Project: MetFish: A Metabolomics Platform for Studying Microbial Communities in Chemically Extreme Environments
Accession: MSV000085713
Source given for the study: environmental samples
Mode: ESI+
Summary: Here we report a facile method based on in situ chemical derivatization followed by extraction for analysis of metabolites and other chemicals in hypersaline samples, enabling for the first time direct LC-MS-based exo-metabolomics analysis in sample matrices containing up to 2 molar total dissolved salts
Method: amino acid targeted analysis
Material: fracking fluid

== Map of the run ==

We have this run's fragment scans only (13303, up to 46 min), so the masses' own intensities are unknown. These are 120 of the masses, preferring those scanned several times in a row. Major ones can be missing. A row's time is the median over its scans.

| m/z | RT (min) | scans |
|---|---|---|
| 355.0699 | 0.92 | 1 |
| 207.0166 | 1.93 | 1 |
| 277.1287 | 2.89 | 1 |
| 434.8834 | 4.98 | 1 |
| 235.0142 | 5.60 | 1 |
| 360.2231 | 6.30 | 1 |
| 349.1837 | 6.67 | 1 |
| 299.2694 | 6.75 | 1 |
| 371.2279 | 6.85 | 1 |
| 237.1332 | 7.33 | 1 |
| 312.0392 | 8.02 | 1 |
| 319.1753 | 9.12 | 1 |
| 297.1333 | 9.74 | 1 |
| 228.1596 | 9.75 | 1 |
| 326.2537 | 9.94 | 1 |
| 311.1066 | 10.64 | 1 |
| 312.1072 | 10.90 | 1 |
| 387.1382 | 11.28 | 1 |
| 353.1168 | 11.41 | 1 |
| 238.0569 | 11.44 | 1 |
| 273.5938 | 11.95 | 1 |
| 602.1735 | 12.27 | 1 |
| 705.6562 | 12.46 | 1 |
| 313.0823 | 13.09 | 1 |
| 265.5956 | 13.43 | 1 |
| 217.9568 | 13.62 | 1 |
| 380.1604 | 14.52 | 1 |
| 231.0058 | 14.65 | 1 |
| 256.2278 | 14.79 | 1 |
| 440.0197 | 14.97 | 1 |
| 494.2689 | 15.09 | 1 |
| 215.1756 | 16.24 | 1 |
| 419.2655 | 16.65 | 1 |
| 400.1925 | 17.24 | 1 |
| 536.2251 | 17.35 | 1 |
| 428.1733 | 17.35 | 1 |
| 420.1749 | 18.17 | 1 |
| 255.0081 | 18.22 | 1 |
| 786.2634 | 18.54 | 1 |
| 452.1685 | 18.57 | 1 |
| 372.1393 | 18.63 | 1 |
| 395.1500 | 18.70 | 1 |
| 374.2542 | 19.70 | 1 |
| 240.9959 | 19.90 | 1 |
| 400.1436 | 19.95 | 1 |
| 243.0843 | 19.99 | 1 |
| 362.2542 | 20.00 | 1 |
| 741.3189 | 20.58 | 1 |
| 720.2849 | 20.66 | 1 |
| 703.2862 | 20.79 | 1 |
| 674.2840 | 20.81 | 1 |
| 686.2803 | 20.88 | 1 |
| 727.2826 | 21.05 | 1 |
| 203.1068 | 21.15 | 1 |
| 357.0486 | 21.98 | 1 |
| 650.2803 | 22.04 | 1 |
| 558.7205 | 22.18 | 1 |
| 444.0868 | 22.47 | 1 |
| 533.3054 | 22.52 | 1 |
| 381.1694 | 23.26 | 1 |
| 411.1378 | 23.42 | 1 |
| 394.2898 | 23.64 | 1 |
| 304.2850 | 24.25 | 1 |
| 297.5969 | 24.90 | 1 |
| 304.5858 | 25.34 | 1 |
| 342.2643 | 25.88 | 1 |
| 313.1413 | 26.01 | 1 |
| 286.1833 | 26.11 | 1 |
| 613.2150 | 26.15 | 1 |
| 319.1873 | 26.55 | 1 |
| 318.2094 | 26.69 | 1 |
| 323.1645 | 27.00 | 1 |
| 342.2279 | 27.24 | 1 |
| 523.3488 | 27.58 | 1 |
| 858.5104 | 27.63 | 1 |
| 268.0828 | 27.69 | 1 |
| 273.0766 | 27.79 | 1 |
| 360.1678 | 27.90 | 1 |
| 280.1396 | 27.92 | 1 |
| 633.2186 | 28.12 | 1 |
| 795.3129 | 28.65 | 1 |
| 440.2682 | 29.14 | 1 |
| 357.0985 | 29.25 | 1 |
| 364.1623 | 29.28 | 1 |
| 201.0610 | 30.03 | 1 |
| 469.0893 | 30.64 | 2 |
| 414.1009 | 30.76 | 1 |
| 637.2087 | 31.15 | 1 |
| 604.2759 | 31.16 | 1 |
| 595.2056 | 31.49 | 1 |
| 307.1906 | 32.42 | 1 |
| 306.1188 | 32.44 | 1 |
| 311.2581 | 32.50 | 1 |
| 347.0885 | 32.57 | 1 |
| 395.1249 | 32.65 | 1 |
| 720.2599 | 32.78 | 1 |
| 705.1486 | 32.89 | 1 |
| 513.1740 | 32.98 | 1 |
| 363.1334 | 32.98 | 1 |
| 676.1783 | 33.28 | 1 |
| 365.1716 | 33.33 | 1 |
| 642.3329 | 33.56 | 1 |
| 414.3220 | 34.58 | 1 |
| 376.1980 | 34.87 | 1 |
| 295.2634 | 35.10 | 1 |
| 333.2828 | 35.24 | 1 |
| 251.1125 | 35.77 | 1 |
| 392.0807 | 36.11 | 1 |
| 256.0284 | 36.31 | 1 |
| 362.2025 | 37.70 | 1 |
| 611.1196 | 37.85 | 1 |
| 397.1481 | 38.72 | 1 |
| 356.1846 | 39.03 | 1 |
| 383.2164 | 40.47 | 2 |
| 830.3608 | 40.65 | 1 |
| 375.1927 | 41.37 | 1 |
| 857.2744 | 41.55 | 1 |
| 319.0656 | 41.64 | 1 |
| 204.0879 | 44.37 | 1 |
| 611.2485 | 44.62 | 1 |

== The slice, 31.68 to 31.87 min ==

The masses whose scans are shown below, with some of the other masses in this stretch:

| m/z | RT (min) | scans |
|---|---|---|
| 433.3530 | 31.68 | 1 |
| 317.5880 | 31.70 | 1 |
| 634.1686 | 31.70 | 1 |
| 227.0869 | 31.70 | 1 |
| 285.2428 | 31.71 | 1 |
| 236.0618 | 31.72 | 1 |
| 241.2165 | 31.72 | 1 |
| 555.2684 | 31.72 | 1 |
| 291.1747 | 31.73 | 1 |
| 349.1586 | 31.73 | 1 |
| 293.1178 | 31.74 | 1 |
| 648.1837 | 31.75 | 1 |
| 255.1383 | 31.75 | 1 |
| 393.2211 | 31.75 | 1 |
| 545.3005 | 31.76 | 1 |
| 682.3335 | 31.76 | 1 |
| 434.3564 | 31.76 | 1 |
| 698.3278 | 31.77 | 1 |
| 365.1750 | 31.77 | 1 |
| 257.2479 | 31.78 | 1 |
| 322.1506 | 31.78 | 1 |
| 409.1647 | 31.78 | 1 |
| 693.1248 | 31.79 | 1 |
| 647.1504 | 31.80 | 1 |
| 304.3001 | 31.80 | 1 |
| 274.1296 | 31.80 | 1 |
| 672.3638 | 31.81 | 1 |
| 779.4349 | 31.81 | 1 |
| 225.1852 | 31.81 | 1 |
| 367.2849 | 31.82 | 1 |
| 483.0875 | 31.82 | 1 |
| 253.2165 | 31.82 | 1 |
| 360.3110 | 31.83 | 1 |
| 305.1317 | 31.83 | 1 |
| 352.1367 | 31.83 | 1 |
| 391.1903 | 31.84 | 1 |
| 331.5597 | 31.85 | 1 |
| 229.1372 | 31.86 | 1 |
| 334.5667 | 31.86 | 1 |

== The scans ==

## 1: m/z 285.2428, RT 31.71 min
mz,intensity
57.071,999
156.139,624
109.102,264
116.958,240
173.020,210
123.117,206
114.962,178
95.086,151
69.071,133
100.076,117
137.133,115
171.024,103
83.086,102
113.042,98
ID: Ion formula C17H33O3+; adduct and structure open.
Annotated peaks: 137.133 = C10H17+ (C7H16O3 lost); 123.117 = C9H15+ (C8H18O3 lost); 109.102 = C8H13+ (C9H20O3 lost); 95.086 = C7H11+ (C10H22O3 lost); 83.086 = C6H11+; 69.071 = C5H9+; 57.071 = C4H9+

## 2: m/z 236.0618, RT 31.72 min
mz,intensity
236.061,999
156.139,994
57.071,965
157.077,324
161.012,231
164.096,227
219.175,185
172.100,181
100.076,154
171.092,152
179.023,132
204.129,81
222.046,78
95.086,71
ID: Low-mass fragments fit 157.077 C10H9N2+.

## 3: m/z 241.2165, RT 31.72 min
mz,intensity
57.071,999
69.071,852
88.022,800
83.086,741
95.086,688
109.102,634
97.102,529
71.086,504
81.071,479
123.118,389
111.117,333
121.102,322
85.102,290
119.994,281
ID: Ion formula C15H29O2+; adduct and structure open.
Annotated peaks: 123.118 = C9H15+ (C6H14O2 lost); 121.102 = C9H13+; 111.117 = C8H15+ (C7H14O2 lost); 109.102 = C8H13+ (C7H16O2 lost); 97.102 = C7H13+ (C8H16O2 lost); 95.086 = C7H11+ (C8H18O2 lost); 85.102 = C6H13+ (C9H16O2 lost); 83.086 = C6H11+ (C9H18O2 lost); 81.071 = C6H9+ (C9H20O2 lost); 71.086 = C5H11+ (C10H18O2 lost); 69.071 = C5H9+ (C10H20O2 lost); 57.071 = C4H9+ (C11H20O2 lost)

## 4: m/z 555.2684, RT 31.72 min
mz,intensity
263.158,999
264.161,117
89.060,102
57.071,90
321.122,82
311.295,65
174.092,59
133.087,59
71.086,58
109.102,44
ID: Low-mass fragments fit 133.087 C6H13O3+, 89.060 C4H9O2+, 71.086 C5H11+, 57.071 C4H9+.

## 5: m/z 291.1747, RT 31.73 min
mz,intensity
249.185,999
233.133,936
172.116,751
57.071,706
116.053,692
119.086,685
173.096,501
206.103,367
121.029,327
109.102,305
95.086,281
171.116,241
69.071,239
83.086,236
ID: Low-mass fragments fit 119.086 C9H11+, 109.102 C8H13+, 95.086 C7H11+, 83.086 C6H11+, 69.071 C5H9+, 57.071 C4H9+.

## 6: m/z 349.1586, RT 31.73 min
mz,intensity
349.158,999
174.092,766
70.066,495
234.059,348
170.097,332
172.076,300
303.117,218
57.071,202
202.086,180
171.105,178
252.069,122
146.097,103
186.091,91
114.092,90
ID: Likely formula C18H24N2O3S ([M+H]+, ion C18H25N2O3S+).
Annotated peaks: 349.158 = precursor; 303.117 = C16H19N2O2S+ (C2H6O lost); 234.059 = C12H12NO2S+ (C6H13NO lost); 202.086 = C12H12NO2+ (C6H13NOS lost); 186.091 = C12H12NO+ (C6H13NO2S lost); 172.076 = C11H10NO+ (C7H15NO2S lost); 146.097 = C10H12N+; 114.092 = C6H12NO+; 70.066 = C4H8N+; 57.071 = C4H9+

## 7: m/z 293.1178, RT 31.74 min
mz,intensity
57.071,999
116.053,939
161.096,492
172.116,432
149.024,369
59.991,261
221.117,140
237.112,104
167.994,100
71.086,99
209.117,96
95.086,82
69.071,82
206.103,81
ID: Best ion formula, uncertain: C19H17O3+. This spectrum alone may not be enough to confirm it.

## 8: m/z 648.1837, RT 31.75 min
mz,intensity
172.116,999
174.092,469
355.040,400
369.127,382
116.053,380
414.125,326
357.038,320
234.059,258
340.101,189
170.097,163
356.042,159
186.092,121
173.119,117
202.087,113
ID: [M+H]+ of C33H33N3O7S2, probably N,o-didansyl-tyrosine, CN(C)c1cccc2c(S(=O)(=O)NC(Cc3ccc(OS(=O)(=O)c4cccc5c(N(C)C)cccc45)cc3)C(=O)O)cccc12. Likely class: Carboxylic acids and derivatives.
Chance of each structure for C33H33N3O7S2 [M+H]+: N,o-didansyl-tyrosine, CN(C)c1cccc2c(S(=O)(=O)NC(Cc3ccc(OS(=O)(=O)c4cccc5c(N(C)C)cccc45)cc3)C(=O)O)cccc12 (0.73); other (0.27)
Annotated peaks: 369.127 = C20H21N2O3S+; 357.038 = C17H13N2O3S2+; 234.059 = C12H12NO2S+ (piece *S(=O)(=O)c1cccc2c(N(C)C)cccc12); 202.087 = C12H12NO2+; 186.092 = C12H12NO+; 172.116 = C9H18NS+; 116.053 = C5H10NS+

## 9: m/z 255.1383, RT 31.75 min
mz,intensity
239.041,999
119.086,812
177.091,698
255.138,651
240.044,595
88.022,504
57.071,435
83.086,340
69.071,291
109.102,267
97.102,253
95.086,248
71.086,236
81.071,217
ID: Likely formula C17H18O2 ([M+H]+, ion C17H19O2+).
Annotated peaks: 255.138 = precursor; 177.091 = C11H13O2+ (C6H6 lost); 119.086 = C9H11+ (C8H8O2 lost); 109.102 = C8H13+ (C9H6O2 lost); 97.102 = C7H13+ (C10H6O2 lost); 95.086 = C7H11+ (C10H8O2 lost); 83.086 = C6H11+ (C11H8O2 lost); 81.071 = C6H9+ (C11H10O2 lost); 71.086 = C5H11+ (C12H8O2 lost); 69.071 = C5H9+ (C12H10O2 lost); 57.071 = C4H9+ (C13H10O2 lost)

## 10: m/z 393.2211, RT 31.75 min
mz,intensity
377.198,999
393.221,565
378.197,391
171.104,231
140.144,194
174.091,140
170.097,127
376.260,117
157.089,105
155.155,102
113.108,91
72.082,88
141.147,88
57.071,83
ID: Low-mass fragments fit 155.155 C9H19N2+, 140.144 C9H18N+, 113.108 C6H13N2+, 72.082 C4H10N+, 57.071 C4H9+.

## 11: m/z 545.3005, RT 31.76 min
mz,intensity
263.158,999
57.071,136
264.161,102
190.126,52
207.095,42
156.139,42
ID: Low-mass fragments fit 57.071 C4H9+. Tentative formulas, best first: C25H45N4O7S+ 0.09.

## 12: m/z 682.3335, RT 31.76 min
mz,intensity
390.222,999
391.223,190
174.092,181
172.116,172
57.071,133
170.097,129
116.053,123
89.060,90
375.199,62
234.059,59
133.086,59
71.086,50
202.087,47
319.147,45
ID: Low-mass fragments fit 133.086 C6H13O3+, 89.060 C4H9O2+, 57.071 C4H9+.

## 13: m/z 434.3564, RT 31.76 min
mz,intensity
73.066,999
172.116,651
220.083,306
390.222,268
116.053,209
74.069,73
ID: Best ion formula, uncertain: C24H49O6+. The selected precursor is its M+1 isotope peak.

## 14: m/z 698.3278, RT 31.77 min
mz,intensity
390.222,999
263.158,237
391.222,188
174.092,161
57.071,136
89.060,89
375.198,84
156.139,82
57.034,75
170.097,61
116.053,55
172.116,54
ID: Low-mass fragments fit 89.060 C4H9O2+, 57.071 C4H9+, 57.034 C3H5O+.

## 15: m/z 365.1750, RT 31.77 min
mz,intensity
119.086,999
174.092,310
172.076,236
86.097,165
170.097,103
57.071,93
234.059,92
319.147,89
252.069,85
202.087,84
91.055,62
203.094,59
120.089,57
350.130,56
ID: Low-mass fragments fit 119.086 C9H11+, 91.055 C7H7+, 86.097 C5H12N+, 57.071 C4H9+. Tentative formulas, best first: C15H29N2O6S+ 0.09.

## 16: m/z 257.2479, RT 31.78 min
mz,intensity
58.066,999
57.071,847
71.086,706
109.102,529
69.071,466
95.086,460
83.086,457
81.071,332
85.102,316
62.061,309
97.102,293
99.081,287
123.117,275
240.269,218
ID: Likely formula C16H32O2 ([M+H]+, ion C16H33O2+).
Annotated peaks: 123.117 = C9H15+; 109.102 = C8H13+; 99.081 = C6H11O+ (C10H22O lost); 97.102 = C7H13+ (C9H20O2 lost); 95.086 = C7H11+; 85.102 = C6H13+ (C10H20O2 lost); 83.086 = C6H11+ (C10H22O2 lost); 81.071 = C6H9+; 71.086 = C5H11+ (C11H22O2 lost); 69.071 = C5H9+ (C11H24O2 lost); 57.071 = C4H9+

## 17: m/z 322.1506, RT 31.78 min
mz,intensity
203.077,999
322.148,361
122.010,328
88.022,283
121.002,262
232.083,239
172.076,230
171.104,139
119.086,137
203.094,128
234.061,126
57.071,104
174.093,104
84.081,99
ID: Low-mass fragments fit 119.086 C9H11+, 84.081 C5H10N+, 57.071 C4H9+.

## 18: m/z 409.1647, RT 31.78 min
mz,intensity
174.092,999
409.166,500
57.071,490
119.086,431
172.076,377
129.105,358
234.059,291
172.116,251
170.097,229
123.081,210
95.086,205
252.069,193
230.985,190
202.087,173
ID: Low-mass fragments fit 123.081 C8H11O+, 119.086 C9H11+, 95.086 C7H11+, 57.071 C4H9+. Tentative formulas, best first: C16H29N2O8S+ 0.12.

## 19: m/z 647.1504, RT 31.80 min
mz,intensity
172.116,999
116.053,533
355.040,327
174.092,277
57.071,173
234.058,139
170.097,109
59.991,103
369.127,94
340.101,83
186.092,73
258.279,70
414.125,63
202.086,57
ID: Low-mass fragments fit 57.071 C4H9+.

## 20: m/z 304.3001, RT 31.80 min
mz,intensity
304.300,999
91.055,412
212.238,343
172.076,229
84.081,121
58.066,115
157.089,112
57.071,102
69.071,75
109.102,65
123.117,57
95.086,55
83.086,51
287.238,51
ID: Benzododecinium, CCCCCCCCCCCC[N+](C)(C)Cc1ccccc1 or a close isomer (C21H38N, [M]+).
Annotated peaks: 304.300 = precursor; 212.238 = C14H30N+ (C7H8 lost); 123.117 = C9H15+ (C12H23N lost); 109.102 = C8H13+ (C13H25N lost); 95.086 = C7H11+; 91.055 = C7H7+; 84.081 = C5H10N+; 83.086 = C6H11+; 69.071 = C5H9+; 58.066 = C3H8N+; 57.071 = C4H9+

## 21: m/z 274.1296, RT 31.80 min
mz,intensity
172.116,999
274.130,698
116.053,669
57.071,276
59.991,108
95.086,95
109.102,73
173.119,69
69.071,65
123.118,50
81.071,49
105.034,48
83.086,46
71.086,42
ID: Tentative formulas, best first: C13H24NOS2+ 0.86. The first would be C13H23NOS2 as [M+H]+. If C13H24NOS2+: fragment formulas: 172.116 C9H18NS+, 123.118 C9H15+, 116.053 C5H10NS+, 109.102 C8H13+, 105.034 C7H5O+, 95.086 C7H11+, 83.086 C6H11+, 81.071 C6H9+, 71.086 C5H11+, 69.071 C5H9+, 59.991 CH2NS+, 57.071 C4H9+.

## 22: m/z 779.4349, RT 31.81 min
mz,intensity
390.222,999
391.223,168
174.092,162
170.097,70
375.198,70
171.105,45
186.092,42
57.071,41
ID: Best ion formula, uncertain: C42H63N6O4S2+. Another ion of the same compound would help confirm this.
Annotated peaks: 186.092 = C12H12NO+; 57.071 = C4H9+

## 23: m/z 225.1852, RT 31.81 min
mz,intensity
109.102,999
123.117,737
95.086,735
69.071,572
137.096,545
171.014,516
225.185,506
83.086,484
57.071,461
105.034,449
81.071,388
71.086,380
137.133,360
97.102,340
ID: Ion formula C14H25O2+; adduct and structure open.
Annotated peaks: 225.185 = precursor; 137.133 = C10H17+ (C4H8O2 lost); 137.096 = C9H13O+ (C5H12O lost); 123.117 = C9H15+ (C5H10O2 lost); 109.102 = C8H13+ (C6H12O2 lost); 97.102 = C7H13+ (C7H12O2 lost); 95.086 = C7H11+ (C7H14O2 lost); 83.086 = C6H11+ (C8H14O2 lost); 81.071 = C6H9+ (C8H16O2 lost); 71.086 = C5H11+ (C9H14O2 lost); 69.071 = C5H9+ (C9H16O2 lost); 57.071 = C4H9+ (C10H16O2 lost)

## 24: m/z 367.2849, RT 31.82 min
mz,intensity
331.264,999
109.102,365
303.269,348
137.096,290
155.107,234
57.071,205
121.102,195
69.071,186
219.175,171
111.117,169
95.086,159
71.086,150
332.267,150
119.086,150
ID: Ion formula C22H39O4+; adduct and structure open.
Annotated peaks: 331.264 = C22H35O2+ (2 H2O lost); 303.269 = C21H35O+ (CH2O2 + H2O lost); 219.175 = C15H23O+ (C7H16O3 lost); 155.107 = C9H15O2+; 137.096 = C9H13O+; 121.102 = C9H13+; 119.086 = C9H11+; 111.117 = C8H15+; 109.102 = C8H13+; 95.086 = C7H11+; 71.086 = C5H11+; 69.071 = C5H9+; 57.071 = C4H9+

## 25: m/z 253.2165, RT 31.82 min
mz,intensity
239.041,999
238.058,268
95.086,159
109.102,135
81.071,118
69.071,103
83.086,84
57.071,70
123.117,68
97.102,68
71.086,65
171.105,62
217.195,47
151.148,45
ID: Ion formula C16H29O2+; adduct and structure open. Much of the strong signal is not assigned to this ion.

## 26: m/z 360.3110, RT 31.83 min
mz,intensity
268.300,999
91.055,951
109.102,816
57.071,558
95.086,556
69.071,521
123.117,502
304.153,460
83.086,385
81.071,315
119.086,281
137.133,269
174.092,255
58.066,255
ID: Best ion formula, uncertain: C20H42NO4+.
Annotated peaks: 268.300 = C18H38N+ (C2H4O4 lost); 137.133 = C10H17+; 123.117 = C9H15+; 119.086 = C9H11+; 109.102 = C8H13+; 95.086 = C7H11+; 91.055 = C7H7+; 83.086 = C6H11+; 81.071 = C6H9+; 69.071 = C5H9+; 57.071 = C4H9+

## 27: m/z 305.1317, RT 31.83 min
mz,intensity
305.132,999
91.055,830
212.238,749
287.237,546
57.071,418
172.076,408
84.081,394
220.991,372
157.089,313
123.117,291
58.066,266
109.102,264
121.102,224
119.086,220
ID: Low-mass fragments fit 123.117 C9H15+, 121.102 C9H13+, 119.086 C9H11+, 109.102 C8H13+, 91.055 C7H7+, 84.081 C5H10N+, 58.066 C3H8N+, 57.071 C4H9+.

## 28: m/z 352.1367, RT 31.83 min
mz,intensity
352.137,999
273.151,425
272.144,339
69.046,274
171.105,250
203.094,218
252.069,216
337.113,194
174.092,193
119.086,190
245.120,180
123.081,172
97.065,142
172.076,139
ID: Low-mass fragments fit 123.081 C8H11O+, 119.086 C9H11+, 97.065 C6H9O+, 69.046 C3H5N2+. Tentative formulas, best first: C13H26N3O4S2+ 0.11.

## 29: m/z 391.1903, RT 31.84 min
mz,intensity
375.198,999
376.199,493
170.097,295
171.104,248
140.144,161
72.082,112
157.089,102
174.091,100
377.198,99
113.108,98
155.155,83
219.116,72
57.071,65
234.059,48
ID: Low-mass fragments fit 155.155 C9H19N2+, 140.144 C9H18N+, 113.108 C6H13N2+, 72.082 C4H10N+, 57.071 C4H9+.

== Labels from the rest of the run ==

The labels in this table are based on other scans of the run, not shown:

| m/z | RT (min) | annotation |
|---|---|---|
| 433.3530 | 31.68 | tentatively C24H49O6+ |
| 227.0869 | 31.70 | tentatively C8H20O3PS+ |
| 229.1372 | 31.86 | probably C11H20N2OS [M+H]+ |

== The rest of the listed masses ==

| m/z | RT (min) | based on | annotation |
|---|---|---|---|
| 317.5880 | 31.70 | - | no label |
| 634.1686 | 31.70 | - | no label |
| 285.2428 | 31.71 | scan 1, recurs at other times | C17H33O3+ (perhaps background, or a peak's tail) |
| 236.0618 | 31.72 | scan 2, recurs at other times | no label (perhaps background, or a peak's tail) |
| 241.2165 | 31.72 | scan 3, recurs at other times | C15H29O2+ (perhaps background, or a peak's tail) |
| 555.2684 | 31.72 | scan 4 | no label |
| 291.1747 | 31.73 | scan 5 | no label |
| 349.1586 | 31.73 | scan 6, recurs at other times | probably C18H24N2O3S [M+H]+ (perhaps background, or a peak's tail) |
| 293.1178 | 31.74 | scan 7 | tentatively C19H17O3+ |
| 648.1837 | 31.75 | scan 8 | likely N,o-didansyl-tyrosine, C33H33N3O7S2 [M+H]+ |
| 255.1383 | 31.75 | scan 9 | probably C17H18O2 [M+H]+ |
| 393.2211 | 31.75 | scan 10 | no label |
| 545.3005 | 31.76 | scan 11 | no label |
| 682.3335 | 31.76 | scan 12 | no label |
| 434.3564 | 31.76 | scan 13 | perhaps an isotope peak of C24H49O6+ |
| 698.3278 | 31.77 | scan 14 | no label |
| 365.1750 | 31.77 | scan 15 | no label |
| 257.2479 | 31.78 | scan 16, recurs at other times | probably C16H32O2 [M+H]+ (perhaps background, or a peak's tail) |
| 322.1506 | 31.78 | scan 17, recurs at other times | no label (perhaps background, or a peak's tail) |
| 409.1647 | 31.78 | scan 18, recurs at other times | no label (perhaps background, or a peak's tail) |
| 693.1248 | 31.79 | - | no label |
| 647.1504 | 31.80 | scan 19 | no label |
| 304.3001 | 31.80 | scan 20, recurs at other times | Benzododecinium or an isomer, C21H38N [M]+, usually a lab contaminant (perhaps background, or a peak's tail) |
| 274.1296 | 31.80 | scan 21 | no label |
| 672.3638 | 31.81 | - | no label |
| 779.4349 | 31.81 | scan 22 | tentatively C42H63N6O4S2+ |
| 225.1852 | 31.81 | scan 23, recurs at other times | C14H25O2+ (perhaps background, or a peak's tail) |
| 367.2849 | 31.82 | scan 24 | C22H39O4+ |
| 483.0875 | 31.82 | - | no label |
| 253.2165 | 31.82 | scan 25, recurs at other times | probably C16H29O2+ (the spectrum may be mixed) (perhaps background, or a peak's tail) |
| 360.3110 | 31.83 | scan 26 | tentatively C20H42NO4+ |
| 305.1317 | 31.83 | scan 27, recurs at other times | no label (perhaps background, or a peak's tail) |
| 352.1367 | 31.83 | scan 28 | no label |
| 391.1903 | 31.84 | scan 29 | no label |
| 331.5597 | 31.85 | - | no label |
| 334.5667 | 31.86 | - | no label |